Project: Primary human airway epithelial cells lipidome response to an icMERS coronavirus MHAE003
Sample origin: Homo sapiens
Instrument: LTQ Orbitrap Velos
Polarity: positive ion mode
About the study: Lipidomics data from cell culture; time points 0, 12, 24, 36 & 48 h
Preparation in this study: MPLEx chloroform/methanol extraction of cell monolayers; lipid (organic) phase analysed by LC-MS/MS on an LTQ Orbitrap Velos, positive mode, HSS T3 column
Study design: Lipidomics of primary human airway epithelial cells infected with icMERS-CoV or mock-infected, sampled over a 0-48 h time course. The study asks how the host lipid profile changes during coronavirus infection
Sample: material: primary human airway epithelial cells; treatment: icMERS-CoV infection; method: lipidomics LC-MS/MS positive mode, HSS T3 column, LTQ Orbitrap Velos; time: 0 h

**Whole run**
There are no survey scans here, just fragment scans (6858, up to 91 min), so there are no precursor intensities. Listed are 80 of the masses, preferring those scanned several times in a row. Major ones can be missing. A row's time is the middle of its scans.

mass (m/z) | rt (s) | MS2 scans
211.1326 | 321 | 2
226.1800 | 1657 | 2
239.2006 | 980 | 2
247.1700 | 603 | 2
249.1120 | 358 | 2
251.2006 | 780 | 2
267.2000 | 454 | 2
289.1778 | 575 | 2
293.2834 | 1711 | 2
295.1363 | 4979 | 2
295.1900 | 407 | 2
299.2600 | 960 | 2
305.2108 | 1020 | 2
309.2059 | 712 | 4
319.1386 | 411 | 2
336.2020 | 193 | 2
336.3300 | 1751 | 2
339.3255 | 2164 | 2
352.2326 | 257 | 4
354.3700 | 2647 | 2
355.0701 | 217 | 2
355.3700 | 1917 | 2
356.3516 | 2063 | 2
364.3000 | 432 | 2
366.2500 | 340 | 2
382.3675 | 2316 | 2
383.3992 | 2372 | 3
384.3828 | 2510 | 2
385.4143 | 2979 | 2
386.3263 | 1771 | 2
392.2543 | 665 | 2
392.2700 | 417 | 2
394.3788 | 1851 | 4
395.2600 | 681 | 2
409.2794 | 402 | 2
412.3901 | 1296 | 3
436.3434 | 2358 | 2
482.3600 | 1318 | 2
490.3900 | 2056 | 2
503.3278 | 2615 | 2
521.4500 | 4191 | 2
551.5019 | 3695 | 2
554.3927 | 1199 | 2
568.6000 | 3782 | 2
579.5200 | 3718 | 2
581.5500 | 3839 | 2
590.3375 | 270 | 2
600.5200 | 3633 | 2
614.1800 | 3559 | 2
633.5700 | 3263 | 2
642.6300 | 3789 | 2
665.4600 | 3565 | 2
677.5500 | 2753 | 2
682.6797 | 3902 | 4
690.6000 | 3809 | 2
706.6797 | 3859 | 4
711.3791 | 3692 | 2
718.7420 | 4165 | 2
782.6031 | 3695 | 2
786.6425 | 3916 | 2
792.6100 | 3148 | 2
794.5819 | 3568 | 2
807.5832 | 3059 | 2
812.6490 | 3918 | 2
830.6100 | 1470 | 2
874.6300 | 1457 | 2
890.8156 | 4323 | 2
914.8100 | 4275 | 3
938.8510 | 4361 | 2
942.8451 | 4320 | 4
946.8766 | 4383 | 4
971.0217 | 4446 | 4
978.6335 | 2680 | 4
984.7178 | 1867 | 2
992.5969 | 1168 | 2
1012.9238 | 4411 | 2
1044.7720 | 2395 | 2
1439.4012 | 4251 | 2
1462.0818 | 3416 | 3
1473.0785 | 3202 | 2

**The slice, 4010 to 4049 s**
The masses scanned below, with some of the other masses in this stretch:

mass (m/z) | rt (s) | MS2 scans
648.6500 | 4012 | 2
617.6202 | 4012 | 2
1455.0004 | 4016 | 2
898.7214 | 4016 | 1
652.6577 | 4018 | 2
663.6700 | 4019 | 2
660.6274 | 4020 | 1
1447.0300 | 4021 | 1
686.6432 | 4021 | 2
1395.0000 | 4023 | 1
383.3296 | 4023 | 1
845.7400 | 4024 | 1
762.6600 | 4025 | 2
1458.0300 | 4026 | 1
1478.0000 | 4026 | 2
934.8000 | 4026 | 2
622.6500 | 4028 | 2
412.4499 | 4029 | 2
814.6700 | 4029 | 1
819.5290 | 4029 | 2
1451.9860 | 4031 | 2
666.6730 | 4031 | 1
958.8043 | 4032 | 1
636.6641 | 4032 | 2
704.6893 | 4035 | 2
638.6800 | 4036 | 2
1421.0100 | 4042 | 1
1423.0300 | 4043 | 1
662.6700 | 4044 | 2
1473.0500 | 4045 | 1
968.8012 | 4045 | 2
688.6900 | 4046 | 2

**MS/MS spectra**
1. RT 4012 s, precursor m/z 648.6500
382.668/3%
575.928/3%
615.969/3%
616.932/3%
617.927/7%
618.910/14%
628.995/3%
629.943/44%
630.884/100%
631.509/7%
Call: Reads as inorganic or metal-containing ion.

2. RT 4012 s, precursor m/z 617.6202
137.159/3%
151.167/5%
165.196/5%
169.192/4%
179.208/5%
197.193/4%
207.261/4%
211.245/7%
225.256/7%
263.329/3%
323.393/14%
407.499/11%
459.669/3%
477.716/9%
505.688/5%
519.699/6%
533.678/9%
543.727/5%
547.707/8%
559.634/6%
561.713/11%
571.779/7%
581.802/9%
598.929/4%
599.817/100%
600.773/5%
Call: Reads as inorganic or metal-containing ion.

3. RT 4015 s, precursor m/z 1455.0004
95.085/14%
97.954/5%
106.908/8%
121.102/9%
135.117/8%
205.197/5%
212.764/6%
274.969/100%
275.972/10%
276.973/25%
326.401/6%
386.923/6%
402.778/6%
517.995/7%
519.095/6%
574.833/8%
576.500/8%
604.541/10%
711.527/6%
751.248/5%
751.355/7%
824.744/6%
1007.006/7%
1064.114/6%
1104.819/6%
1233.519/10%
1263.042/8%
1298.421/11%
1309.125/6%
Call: Fragments with one fitting formula: 135.117 C10H15+, 121.102 C9H13+, 95.085 C7H11+.

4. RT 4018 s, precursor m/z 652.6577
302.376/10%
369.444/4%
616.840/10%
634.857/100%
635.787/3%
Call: The ion is C42H86NO3+. This scan alone may not settle the call. Much of the strong signal is not assigned to this ion.

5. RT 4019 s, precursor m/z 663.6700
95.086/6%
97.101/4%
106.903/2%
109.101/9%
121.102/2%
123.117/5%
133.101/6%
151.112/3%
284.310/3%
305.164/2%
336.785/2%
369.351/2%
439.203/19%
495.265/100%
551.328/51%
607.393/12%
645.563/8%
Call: Reads as inorganic or metal-containing ion. This scan alone may not settle the call.

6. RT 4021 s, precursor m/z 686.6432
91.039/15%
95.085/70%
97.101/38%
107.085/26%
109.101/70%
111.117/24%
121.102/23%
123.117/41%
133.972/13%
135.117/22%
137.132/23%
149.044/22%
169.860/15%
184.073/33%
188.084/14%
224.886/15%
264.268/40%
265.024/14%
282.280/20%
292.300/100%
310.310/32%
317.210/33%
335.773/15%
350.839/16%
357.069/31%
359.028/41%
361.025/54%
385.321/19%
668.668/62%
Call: Tentative formulas, best first: C45H84NO3+ 0.42. Fragments with one fitting formula: 137.132 C10H17+, 135.117 C10H15+, 123.117 C9H15+, 121.102 C9H13+, 111.117 C8H15+, 109.101 C8H13+, 107.085 C8H11+, 97.101 C7H13+, 95.085 C7H11+, 91.039 C3H7O3+.

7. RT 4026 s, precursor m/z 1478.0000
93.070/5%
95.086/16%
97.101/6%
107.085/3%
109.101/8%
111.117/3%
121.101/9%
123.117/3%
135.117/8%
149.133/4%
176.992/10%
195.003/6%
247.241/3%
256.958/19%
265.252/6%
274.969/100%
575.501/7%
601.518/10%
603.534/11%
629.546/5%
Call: Tentatively the lipid CL 72:5 (C81H148O17P2, [M+Na]+).
Peaks:
  274.969 C3H10NaO9P2+
  265.252 C18H33O+
  256.958 C3H8NaO8P2+
  195.003 C3H9NaO6P+
  176.992 C3H7NaO5P+
  149.133 C11H17+
  135.117 C10H15+
  121.101 C9H13+
  109.101 C8H13+
  97.101 C7H13+
  95.086 C7H11+
  93.070 C7H9+

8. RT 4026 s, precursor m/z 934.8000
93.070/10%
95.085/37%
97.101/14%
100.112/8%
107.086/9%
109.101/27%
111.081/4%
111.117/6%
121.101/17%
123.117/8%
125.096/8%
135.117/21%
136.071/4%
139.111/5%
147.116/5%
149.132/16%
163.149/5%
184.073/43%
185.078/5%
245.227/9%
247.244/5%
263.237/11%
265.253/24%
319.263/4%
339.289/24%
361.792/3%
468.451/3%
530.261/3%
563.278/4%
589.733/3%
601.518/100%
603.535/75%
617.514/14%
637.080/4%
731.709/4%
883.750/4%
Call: Fragments with one fitting formula: 163.149 C12H19+, 149.132 C11H17+, 135.117 C10H15+, 123.117 C9H15+, 121.101 C9H13+, 111.117 C8H15+, 109.101 C8H13+, 107.086 C8H11+, 100.112 C6H14N+, 97.101 C7H13+, 95.085 C7H11+, 93.070 C7H9+.

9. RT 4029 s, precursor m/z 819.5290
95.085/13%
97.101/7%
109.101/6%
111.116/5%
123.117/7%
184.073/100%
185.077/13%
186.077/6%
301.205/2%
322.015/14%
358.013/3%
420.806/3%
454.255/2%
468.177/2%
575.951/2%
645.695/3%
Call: Fragments with one fitting formula: 123.117 C9H15+, 111.116 C8H15+, 109.101 C8H13+, 97.101 C7H13+, 95.085 C7H11+.

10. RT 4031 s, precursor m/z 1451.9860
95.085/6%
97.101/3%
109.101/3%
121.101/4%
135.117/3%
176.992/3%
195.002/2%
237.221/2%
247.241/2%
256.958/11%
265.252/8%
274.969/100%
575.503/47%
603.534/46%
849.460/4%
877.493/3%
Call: Ion C79H146NaO17P2+, likely [M+Na]+ of C79H146O17P2; structure open. Class: Glycerophospholipids.
Peaks:
  274.969 C3H10NaO9P2+
  265.252 C18H33O+
  256.958 C3H8NaO8P2+
  95.085 C7H11+

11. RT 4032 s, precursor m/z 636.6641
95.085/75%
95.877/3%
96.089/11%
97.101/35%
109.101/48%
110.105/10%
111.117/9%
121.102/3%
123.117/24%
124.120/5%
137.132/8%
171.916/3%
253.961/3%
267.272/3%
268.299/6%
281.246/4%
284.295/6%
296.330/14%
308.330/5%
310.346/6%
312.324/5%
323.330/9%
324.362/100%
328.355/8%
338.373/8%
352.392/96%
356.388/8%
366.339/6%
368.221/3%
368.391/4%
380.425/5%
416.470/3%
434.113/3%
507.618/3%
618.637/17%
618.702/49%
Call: Ion C42H86NO2+, likely [M+H]+ of C42H85NO2; structure open.
Peaks:
  380.425 C26H54N+
  356.388 C23H50NO+
  352.392 C24H50N+
  324.362 C22H46N+
  323.330 C22H43O+
  312.324 C20H42NO+
  310.346 C21H44N+
  308.330 C21H42N+
  296.330 C20H42N+
  284.295 C18H38NO+
  281.246 C18H33O2+
  268.299 C18H38N+
  137.132 C10H17+
  123.117 C9H15+
  111.117 C8H15+
  109.101 C8H13+
  97.101 C7H13+
  95.085 C7H11+

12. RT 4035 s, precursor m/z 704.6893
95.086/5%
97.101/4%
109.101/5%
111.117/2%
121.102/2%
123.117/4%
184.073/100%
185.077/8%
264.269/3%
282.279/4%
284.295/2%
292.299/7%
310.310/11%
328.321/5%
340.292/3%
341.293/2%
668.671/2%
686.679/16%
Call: Neutral losses: H2O to 686.679. Fragments with one fitting formula: 109.101 C8H13+.

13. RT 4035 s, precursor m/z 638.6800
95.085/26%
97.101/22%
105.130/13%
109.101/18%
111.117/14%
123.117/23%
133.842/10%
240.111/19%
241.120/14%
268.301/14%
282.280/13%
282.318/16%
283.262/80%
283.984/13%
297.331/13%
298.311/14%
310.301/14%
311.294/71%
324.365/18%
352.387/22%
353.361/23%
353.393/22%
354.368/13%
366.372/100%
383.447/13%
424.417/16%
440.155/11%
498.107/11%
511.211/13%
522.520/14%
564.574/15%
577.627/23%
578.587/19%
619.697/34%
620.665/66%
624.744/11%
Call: Ion formula probably C42H88NO2+.

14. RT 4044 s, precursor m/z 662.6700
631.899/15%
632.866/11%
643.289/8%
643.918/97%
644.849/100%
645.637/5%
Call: Reads as inorganic or metal-containing ion.

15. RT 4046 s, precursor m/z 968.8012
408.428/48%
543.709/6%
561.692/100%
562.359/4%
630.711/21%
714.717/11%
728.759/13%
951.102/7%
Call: Ion formula probably C57H111NO8P+. This scan alone may not settle the call.

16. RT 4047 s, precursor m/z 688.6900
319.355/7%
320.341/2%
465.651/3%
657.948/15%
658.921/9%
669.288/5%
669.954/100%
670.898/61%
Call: Reads as inorganic or metal-containing ion.

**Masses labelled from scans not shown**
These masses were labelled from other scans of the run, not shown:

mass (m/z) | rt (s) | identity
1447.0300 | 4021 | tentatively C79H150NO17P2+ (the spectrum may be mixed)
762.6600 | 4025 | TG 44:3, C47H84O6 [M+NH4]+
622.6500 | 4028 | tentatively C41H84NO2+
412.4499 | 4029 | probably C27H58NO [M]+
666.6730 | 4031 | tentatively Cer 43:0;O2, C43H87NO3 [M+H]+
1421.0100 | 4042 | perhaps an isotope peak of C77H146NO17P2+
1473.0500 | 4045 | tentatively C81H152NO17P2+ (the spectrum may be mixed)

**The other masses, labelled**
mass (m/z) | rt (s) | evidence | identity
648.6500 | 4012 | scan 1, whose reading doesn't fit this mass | unknown
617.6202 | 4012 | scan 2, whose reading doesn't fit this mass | unknown
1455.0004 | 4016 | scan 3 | unknown
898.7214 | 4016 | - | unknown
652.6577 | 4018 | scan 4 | probably C42H86NO3+ (the spectrum may be mixed)
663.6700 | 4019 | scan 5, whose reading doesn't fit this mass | unknown
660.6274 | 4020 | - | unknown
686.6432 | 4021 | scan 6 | unknown
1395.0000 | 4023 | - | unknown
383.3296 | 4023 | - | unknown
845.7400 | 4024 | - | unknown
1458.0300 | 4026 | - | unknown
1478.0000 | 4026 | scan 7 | tentatively CL 72:5, C81H148O17P2 [M+Na]+
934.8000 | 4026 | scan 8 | unknown
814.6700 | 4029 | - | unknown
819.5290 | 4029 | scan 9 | unknown
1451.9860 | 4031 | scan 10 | probably C79H146O17P2 [M+Na]+
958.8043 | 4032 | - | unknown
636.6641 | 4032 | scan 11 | probably C42H85NO2 [M+H]+
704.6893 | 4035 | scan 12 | unknown
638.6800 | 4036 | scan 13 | tentatively C42H88NO2+
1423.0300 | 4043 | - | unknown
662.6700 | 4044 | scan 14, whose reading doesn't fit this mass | unknown
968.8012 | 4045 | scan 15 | tentatively C57H111NO8P+
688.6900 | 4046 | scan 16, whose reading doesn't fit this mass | unknown